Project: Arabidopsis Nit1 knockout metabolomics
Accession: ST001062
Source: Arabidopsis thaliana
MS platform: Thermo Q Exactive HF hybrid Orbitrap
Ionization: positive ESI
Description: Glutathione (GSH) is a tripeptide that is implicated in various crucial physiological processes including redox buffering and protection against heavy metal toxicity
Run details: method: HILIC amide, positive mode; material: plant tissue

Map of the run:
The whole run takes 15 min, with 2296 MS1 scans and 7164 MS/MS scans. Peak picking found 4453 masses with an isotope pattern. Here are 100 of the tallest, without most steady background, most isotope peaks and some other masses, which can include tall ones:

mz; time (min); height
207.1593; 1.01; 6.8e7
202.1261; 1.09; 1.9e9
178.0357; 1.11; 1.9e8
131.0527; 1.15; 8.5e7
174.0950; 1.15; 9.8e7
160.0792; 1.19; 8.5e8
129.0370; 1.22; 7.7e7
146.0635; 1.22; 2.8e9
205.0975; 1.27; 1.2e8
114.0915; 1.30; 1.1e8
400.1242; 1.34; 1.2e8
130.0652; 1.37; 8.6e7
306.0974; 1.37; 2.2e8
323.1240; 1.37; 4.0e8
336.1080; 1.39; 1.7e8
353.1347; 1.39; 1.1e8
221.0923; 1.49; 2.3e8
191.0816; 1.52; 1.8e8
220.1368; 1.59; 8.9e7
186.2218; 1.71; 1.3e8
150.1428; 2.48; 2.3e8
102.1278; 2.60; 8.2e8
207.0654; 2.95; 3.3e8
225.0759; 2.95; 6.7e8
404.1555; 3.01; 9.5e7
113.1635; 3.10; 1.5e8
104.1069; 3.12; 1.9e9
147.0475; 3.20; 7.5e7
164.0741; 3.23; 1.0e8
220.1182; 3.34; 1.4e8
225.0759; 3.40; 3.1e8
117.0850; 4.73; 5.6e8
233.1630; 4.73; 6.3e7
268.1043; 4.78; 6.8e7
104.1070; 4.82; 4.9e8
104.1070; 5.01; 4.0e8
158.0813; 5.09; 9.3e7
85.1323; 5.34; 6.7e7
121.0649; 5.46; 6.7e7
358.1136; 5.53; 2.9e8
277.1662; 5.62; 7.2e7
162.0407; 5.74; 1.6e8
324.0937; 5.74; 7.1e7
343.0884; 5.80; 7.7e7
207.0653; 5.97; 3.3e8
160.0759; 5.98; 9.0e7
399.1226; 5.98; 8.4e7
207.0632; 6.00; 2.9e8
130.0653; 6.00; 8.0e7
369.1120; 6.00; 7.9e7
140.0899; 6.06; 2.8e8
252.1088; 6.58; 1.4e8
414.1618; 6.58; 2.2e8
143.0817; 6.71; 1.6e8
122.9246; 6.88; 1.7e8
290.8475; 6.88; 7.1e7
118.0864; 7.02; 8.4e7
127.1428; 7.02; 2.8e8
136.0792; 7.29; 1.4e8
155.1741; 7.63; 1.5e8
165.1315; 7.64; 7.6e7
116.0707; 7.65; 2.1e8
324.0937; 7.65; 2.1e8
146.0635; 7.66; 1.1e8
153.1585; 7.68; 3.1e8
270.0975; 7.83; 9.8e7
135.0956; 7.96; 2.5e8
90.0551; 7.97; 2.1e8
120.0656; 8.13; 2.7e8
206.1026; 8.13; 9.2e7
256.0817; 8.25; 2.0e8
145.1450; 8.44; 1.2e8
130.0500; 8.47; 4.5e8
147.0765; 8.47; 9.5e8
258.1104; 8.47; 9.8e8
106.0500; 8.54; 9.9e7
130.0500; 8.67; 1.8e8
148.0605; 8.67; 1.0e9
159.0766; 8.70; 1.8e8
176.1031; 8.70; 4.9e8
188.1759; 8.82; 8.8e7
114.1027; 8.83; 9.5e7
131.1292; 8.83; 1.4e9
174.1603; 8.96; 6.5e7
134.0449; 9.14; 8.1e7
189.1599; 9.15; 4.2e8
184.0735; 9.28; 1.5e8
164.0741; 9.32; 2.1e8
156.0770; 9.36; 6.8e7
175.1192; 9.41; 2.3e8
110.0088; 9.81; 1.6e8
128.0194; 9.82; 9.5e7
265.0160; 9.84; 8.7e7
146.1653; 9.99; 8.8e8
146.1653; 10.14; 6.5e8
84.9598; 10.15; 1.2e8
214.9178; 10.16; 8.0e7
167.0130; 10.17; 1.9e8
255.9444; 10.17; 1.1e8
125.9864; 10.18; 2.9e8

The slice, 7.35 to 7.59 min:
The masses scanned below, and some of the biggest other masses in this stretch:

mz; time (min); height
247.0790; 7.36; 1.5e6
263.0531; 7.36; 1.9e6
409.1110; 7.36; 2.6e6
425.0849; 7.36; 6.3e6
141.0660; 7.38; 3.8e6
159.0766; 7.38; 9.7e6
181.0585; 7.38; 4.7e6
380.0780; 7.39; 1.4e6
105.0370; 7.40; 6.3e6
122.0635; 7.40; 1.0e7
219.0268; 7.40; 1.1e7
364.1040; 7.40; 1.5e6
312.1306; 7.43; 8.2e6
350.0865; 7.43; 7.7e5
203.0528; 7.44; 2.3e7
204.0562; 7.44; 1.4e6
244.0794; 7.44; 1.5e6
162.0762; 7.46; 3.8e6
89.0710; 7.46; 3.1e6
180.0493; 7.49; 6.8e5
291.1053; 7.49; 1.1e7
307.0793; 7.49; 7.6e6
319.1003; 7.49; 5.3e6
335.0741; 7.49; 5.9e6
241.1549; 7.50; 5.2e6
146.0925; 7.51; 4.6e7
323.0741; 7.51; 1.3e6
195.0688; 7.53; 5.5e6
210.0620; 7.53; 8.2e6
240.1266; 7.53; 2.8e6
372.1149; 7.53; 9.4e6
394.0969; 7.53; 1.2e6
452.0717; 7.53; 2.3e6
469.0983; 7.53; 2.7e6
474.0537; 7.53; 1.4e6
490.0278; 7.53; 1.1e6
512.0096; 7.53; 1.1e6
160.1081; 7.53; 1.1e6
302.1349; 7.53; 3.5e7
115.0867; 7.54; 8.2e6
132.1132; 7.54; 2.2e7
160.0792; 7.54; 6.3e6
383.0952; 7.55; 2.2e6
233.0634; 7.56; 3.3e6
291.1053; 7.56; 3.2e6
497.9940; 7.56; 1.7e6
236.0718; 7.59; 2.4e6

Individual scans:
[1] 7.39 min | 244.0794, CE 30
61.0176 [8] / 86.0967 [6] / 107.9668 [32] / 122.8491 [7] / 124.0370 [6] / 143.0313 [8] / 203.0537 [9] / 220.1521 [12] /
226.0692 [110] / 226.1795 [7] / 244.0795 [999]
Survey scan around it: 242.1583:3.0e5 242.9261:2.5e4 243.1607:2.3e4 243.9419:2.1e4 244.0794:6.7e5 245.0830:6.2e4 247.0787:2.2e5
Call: Tentatively N-Acetyl-D-Mannosamine, CC(=O)NC(C=O)C(O)C(O)C(O)CO or a related isomer (C8H15NO6, [M+Na]+). Confidence 0.57. Class: Organooxygen compounds.
Peaks:
m/z 86.0967 C5H12N+
m/z 124.0370 C4H7NNaO2+
m/z 143.0313 C4H8NaO4+
m/z 203.0537 C6H12NaO6+
m/z 226.0692 C8H13NNaO5+
m/z 244.0795 C8H15NNaO6+ (precursor)
Chance of each structure for C8H15NO6 [M+Na]+:
N-Acetyl-D-Mannosamine, CC(=O)NC(C=O)C(O)C(O)C(O)CO 33%
N-acetylglucosamine, CC(=O)NC1C(O)OC(CO)C(O)C1O 9%
something else 58%

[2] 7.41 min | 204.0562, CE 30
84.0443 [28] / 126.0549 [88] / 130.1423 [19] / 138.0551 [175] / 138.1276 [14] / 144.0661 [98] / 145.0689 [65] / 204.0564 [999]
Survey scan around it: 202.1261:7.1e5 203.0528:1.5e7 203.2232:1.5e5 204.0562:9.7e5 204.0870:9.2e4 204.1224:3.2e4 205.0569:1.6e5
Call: Tentative composition C6H12NaO6+. What was isolated is the M+1 isotope of that ion.

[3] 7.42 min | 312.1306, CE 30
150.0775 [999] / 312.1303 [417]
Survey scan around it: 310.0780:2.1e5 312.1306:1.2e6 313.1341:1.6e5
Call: Likely formula C12H17N5O5 ([M+H]+, ion C12H18N5O5+). Confidence 0.94.
Peaks:
m/z 150.0775 C6H8N5+
m/z 312.1303 C12H18N5O5+ (precursor)
Chance of each structure for C12H17N5O5 [M+H]+:
CNc1ncnc2c1ncn2C1OC(CO)C(O)C(O)C1O 15%
something else 85%

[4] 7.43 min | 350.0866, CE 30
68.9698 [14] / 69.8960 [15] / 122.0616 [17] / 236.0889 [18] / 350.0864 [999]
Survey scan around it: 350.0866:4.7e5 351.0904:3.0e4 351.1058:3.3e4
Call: Elutes with scan 3, and the two masses fit one molecule, C12H17N5O5, as [M+H]+ there and [M+K]+ here. So this ion is probably C12H17KN5O5+.

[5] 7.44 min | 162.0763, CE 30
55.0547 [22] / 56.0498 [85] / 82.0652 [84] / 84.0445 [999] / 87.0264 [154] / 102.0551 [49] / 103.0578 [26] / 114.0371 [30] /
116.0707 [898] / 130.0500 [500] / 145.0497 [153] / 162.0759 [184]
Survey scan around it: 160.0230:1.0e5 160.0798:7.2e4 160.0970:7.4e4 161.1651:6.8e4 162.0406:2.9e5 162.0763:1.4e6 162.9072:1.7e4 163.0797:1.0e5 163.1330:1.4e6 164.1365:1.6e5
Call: Glutamic acid gamma methyl ester, C6H11NO4, [M+H]+, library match (level 2). SMILES COC(=O)CCC(N)C(=O)O.
Peaks:
m/z 56.0498 C3H6N+
m/z 84.0445 C4H6NO+
m/z 102.0551 C4H8NO2+ (piece *CCC(N)C(=O)O)
m/z 116.0707 C5H10NO2+
m/z 130.0500 C5H8NO3+
m/z 145.0497 C6H9O4+
m/z 162.0759 C6H12NO4+ (precursor)

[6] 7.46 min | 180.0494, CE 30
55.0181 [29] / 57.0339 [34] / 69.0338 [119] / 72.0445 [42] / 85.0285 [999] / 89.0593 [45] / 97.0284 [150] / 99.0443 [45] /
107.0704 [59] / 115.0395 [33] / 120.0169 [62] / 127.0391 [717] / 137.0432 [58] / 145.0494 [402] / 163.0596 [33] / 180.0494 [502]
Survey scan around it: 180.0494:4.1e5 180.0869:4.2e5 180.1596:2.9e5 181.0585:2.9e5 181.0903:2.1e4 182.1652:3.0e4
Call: Small ions: 127.0391 C6H7O3+, 69.0338 C4H5O+. No formula scored well. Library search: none. The spectrum may be mixed.

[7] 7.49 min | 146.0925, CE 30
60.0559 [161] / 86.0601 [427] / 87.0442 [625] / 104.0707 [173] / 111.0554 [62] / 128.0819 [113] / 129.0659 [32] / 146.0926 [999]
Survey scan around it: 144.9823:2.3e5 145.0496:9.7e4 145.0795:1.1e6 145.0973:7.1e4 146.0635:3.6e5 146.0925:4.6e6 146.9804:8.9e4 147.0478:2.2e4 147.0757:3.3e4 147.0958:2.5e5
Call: C5H11N3O2, seen as [M+H]+. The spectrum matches 4-guanidinobutanoic acid, NC(N)=NCCCC(=O)O (MSI level 2). Compound class: Organic acids and derivatives / Carboxylic acids and derivatives.
Peaks:
m/z 86.0601 C4H8NO+
m/z 87.0442 C4H7O2+ (piece *CCCC(=O)O)
m/z 104.0707 C4H10NO2+
m/z 111.0554 C5H7N2O+
m/z 128.0819 C5H10N3O+
m/z 129.0659 C5H9N2O2+
m/z 146.0926 C5H12N3O2+ (precursor)

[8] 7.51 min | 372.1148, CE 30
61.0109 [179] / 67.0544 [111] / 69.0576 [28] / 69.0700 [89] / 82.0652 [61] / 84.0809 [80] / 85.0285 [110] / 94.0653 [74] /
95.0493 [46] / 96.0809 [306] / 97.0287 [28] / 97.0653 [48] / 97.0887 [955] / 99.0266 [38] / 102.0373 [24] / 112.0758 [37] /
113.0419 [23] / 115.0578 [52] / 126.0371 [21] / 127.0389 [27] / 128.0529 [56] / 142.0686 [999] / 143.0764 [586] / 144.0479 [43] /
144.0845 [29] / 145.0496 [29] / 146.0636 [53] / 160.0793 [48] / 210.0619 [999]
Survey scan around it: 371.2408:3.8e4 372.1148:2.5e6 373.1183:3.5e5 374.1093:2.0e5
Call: Likely formula C13H25NO7S2 ([M+H]+, ion C13H26NO7S2+). Confidence 0.98.
Peaks:
m/z 61.0109 C2H5S+
m/z 67.0544 C5H7+
m/z 69.0700 C5H9+
m/z 82.0652 C5H8N+
m/z 84.0809 C5H10N+
m/z 85.0285 C4H5O2+
m/z 94.0653 C6H8N+
m/z 95.0493 C6H7O+
m/z 96.0809 C6H10N+
m/z 97.0653 C6H9O+
m/z 115.0578 C6H11S+
m/z 128.0529 C6H10NS+
m/z 142.0686 C7H12NS+
m/z 144.0479 C6H10NOS+
m/z 146.0636 C6H12NOS+
m/z 160.0793 C7H14NOS+
m/z 210.0619 C7H16NO2S2+

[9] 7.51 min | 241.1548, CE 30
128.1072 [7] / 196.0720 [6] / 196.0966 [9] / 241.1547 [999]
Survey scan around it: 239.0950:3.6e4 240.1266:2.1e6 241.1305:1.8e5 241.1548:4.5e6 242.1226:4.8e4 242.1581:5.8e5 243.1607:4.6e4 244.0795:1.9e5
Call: Tentative composition C12H21N2O3+. Confidence 0.72.
Peaks:
m/z 128.1072 C7H14NO+
m/z 196.0966 C10H14NO3+
m/z 241.1547 C12H21N2O3+ (precursor)

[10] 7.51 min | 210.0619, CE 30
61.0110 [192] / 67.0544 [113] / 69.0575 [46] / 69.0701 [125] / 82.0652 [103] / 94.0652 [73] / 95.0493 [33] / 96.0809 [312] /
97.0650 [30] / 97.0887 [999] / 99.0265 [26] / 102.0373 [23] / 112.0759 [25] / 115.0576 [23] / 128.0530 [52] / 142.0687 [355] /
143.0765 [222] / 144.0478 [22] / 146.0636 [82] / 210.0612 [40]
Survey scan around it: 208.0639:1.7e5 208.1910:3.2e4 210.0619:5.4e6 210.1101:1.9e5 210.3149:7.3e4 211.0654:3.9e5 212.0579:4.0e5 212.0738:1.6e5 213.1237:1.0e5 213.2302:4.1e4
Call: Appears at about the same time as scan 8, which has this ion among its fragments, so it may be a piece formed before the scan. From this scan alone: Precursor ion composition C7H16NO2S2+; no structure assigned.
Peaks:
m/z 61.0110 C2H5S+
m/z 67.0544 C5H7+
m/z 69.0701 C5H9+
m/z 82.0652 C5H8N+
m/z 94.0652 C6H8N+
m/z 96.0809 C6H10N+
m/z 128.0530 C6H10NS+
m/z 142.0687 C7H12NS+
m/z 146.0636 C6H12NOS+
m/z 210.0612 C7H16NO2S2+ (precursor)

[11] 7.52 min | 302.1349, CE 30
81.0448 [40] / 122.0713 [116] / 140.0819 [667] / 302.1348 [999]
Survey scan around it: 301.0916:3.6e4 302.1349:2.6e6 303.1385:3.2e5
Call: Likely formula C12H19N3O6 ([M+H]+, ion C12H20N3O6+). Confidence 0.99.
Peaks:
m/z 81.0448 C4H5N2+
m/z 122.0713 C6H8N3+
m/z 140.0819 C6H10N3O+
m/z 302.1348 C12H20N3O6+ (precursor)
Chance of each structure for C12H19N3O6 [M+H]+:
Cc1ncc(COC2OC(CO)C(O)C(O)C2O)c(N)n1 (in silico) 16%
something else 84%

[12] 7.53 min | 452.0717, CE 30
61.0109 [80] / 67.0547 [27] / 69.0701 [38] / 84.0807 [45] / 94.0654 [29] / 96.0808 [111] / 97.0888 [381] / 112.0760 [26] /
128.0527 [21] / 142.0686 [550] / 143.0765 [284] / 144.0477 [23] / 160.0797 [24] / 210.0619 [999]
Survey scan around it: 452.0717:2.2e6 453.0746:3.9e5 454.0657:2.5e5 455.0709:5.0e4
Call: Likely (Methylsulfinyl)pentyl glucosinolate, C[S+]([O-])CCCCCC(=NOS(=O)(=O)O)SC1OC(CO)C(O)C(O)C1O (C13H25NO10S3, [M+H]+). Confidence 0.87. Class: Organooxygen compounds.
Peaks:
m/z 61.0109 C2H5S+
m/z 84.0807 C5H10N+
m/z 96.0808 C6H10N+
m/z 142.0686 C7H12NS+
Chance of each structure for C13H25NO10S3 [M+H]+:
(Methylsulfinyl)pentyl glucosinolate, C[S+]([O-])CCCCCC(=NOS(=O)(=O)O)SC1OC(CO)C(O)C(O)C1O 87%
something else 13%

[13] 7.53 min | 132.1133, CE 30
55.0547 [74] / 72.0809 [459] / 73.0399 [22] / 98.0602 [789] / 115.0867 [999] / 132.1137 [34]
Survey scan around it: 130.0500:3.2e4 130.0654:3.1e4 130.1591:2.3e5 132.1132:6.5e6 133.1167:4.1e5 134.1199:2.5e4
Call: [M+H]+ of C5H13N3O; best candidate, uncertain: N-carbamoylputrescine, NCCCCNC(N)=O. Confidence 0.69.
Peaks:
m/z 55.0547 C4H7+
m/z 72.0809 C4H10N+
m/z 115.0867 C5H11N2O+
m/z 132.1137 C5H14N3O+ (precursor)
Chance of each structure for C5H13N3O [M+H]+:
N-carbamoylputrescine, NCCCCNC(N)=O 69%
something else 31%

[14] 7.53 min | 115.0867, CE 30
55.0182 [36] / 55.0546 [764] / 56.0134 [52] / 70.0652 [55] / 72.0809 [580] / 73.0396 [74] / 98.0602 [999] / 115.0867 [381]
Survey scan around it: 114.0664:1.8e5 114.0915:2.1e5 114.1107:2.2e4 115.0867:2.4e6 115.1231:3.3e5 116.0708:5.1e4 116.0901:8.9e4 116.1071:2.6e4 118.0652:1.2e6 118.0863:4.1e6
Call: Comes out with scan 13, and together they fit one molecule, C5H13N3O, as [M+H]+ there and [M+H-NH3]+ here. That would make the ion C5H11N2O+.
Peaks:
m/z 55.0546 C4H7+
m/z 56.0134 C2H2NO+
m/z 70.0652 C4H8N+
m/z 72.0809 C4H10N+
m/z 73.0396 C2H5N2O+
m/z 98.0602 C5H8NO+
m/z 115.0867 C5H11N2O+ (precursor)

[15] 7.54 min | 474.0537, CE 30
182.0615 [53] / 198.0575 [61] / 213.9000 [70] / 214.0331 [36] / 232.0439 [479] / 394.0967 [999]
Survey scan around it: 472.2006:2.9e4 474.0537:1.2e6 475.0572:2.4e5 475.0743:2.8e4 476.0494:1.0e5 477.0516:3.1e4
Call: Elutes with scan 12, and together they fit one molecule, C13H25NO10S3, as [M+H]+ there and [M+Na]+ here. Tentatively (Methylsulfinyl)pentyl glucosinolate, C[S+]([O-])CCCCCC(=NOS(=O)(=O)O)SC1OC(CO)C(O)C(O)C1O or a related isomer (C13H25NO10S3, [M+Na]+). Confidence 0.58. Class: Organooxygen compounds.
Peaks:
m/z 182.0615 C7H13NNaOS+
m/z 198.0575 C9H12NO2S+
m/z 394.0967 C13H25NNaO7S2+
Chance of each structure for C13H25NO10S3 [M+Na]+:
(Methylsulfinyl)pentyl glucosinolate, C[S+]([O-])CCCCCC(=NOS(=O)(=O)O)SC1OC(CO)C(O)C(O)C1O 45%
3-Hydroxy-5-(methylthio)pentyl glucosinolate, CSCCC(O)CCC(=NOS(=O)(=O)O)SC1OC(CO)C(O)C(O)C1O 5%
something else 50%

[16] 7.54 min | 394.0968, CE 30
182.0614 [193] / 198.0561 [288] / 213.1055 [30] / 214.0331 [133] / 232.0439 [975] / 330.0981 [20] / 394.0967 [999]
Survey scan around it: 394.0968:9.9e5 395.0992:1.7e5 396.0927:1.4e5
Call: Appears at about the same time as scan 8, and together they fit one molecule, C13H25NO7S2, as [M+H]+ there and [M+Na]+ here. That would make the ion C13H25NNaO7S2+.
Peaks:
m/z 182.0614 C7H13NNaOS+
m/z 214.0331 C7H13NNaOS2+
m/z 232.0439 C7H15NNaO2S2+
m/z 394.0967 C13H25NNaO7S2+ (precursor)

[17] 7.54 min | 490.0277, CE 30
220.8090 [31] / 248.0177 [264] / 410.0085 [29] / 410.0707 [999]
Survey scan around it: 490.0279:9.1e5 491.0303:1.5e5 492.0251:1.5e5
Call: Appears at about the same time as scan 12, and together they fit one molecule, C13H25NO10S3, as [M+H]+ there and [M+K]+ here. So this ion is probably C13H25KNO10S3+.
Peaks:
m/z 410.0707 C13H25KNO7S2+

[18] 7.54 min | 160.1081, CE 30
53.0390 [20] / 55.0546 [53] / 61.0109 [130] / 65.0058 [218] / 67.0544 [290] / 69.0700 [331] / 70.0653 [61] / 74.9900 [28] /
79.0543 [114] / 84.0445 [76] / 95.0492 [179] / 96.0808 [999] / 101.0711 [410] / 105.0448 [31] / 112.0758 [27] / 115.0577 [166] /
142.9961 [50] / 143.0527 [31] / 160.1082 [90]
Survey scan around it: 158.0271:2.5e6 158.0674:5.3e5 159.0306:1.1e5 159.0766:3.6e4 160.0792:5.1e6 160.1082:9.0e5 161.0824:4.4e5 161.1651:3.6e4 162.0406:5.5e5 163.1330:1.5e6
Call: Tentative composition C6H14N3O2+. The spectrum may be mixed.

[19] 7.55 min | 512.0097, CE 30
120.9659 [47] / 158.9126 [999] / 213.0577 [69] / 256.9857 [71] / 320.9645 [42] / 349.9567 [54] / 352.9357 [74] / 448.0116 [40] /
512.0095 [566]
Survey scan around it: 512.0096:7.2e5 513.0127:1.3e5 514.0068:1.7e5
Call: Likely inorganic or metal-containing ion. Confidence 0.80.

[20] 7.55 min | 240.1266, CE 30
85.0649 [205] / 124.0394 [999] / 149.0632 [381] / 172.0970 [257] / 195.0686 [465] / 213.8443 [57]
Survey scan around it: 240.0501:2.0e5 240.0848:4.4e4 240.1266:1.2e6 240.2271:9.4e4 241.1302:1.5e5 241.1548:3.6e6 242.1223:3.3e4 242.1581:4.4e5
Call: Tentative composition C9H22NO4S+. A better scan would help confirm this. Confidence 0.83.
Peaks:
m/z 85.0649 C5H9O+
m/z 149.0632 C6H13O2S+
m/z 172.0970 C8H14NO3+
m/z 195.0686 C7H15O4S+

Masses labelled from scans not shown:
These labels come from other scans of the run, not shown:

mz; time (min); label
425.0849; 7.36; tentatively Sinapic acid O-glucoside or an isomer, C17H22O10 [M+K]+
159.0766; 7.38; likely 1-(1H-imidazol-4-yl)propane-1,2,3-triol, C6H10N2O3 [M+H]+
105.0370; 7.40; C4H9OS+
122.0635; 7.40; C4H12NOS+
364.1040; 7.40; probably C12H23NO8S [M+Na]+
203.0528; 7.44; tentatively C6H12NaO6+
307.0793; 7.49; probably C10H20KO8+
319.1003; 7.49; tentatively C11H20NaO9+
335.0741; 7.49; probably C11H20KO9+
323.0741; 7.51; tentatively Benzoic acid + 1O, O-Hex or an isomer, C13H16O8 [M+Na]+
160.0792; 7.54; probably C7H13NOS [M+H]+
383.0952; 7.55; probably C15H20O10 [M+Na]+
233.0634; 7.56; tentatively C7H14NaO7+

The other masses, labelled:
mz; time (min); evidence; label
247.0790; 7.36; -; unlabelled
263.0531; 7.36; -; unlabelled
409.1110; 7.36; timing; probably [M+Na]+ of the molecule that gives 425.0849 (tentatively Sinapic acid O-glucoside or an isomer)
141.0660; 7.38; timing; probably [M+H-H2O]+ of the molecule that gives 159.0766 (likely 1-(1H-imidazol-4-yl)propane-1,2,3-triol)
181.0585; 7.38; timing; probably [M+Na]+ of the molecule that gives 159.0766 (likely 1-(1H-imidazol-4-yl)propane-1,2,3-triol)
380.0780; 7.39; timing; probably [M+K]+ of the molecule that gives 364.1040 (C12H23NO8S)
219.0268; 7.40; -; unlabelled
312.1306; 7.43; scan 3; probably C12H17N5O5 [M+H]+
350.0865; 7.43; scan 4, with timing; probably [M+K]+ of the molecule that gives 312.1306 (C12H17N5O5)
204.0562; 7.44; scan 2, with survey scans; probably an isotope peak of 203.0528
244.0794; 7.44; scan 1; tentatively N-Acetyl-D-Mannosamine or an isomer, C8H15NO6 [M+Na]+
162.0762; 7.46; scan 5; putatively Glutamic acid gamma methyl ester, C6H11NO4 [M+H]+
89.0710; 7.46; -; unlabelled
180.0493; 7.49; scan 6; unlabelled
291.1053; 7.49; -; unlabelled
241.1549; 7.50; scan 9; tentatively C12H21N2O3+
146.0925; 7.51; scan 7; putatively 4-guanidinobutanoic acid, C5H11N3O2 [M+H]+
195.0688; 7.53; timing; probably an in-source fragment of the molecule that gives 240.1266 (tentatively C9H22NO4S+)
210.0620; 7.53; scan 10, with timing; C7H16NO2S2+, probably an in-source fragment of the molecule that gives 372.1149 (C13H25NO7S2)
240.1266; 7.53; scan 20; tentatively C9H22NO4S+
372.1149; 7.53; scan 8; probably C13H25NO7S2 [M+H]+
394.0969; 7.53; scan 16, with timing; probably [M+Na]+ of the molecule that gives 372.1149 (C13H25NO7S2)
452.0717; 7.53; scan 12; likely (Methylsulfinyl)pentyl glucosinolate, C13H25NO10S3 [M+H]+
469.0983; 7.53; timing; probably [M+NH4]+ of the molecule that gives 452.0717 (likely (Methylsulfinyl)pentyl glucosinolate)
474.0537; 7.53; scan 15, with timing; probably [M+Na]+ of the molecule that gives 452.0717 (likely (Methylsulfinyl)pentyl glucosinolate)
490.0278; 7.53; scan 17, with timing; probably [M+K]+ of the molecule that gives 452.0717 (likely (Methylsulfinyl)pentyl glucosinolate)
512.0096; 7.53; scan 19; probably an inorganic or metal-containing ion
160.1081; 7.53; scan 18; tentatively C6H14N3O2+ (the spectrum may be mixed)
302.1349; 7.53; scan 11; probably C12H19N3O6 [M+H]+
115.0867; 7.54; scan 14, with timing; probably [M+H-NH3]+ of the molecule that gives 132.1132 (tentatively N-carbamoylputrescine)
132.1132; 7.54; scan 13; tentatively N-carbamoylputrescine, C5H13N3O [M+H]+
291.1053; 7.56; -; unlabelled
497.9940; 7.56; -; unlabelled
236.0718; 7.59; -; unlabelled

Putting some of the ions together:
- At 7.36 min, 2 masses probably come from one molecule, tentatively Sinapic acid O-glucoside or an isomer (C17H22O10): 425.0849 [M+K]+ and 409.1110 [M+Na]+.
- At 7.38 min, 3 masses probably come from one molecule, likely 1-(1H-imidazol-4-yl)propane-1,2,3-triol (C6H10N2O3): 159.0766 [M+H]+, 181.0585 [M+Na]+ and 141.0660 [M+H-H2O]+.
- At 7.40 min, 2 masses probably come from one molecule, C12H23NO8S: 364.1040 [M+Na]+ and 380.0780 [M+K]+.
- At 7.43 min, 2 masses probably come from one molecule, C12H17N5O5: 312.1306 [M+H]+ and 350.0865 [M+K]+.
- At 7.53 min, 4 masses probably come from one molecule, likely (Methylsulfinyl)pentyl glucosinolate (C13H25NO10S3): 452.0717 [M+H]+, 474.0537 [M+Na]+, 469.0983 [M+NH4]+ and 490.0278 [M+K]+.
- At 7.53 min, 3 masses probably come from one molecule, C13H25NO7S2: 372.1149 [M+H]+, 394.0969 [M+Na]+ and 210.0620 fragment.
- At 7.54 min, 2 masses probably come from one molecule, tentatively N-carbamoylputrescine (C5H13N3O): 132.1132 [M+H]+ and 115.0867 [M+H-NH3]+.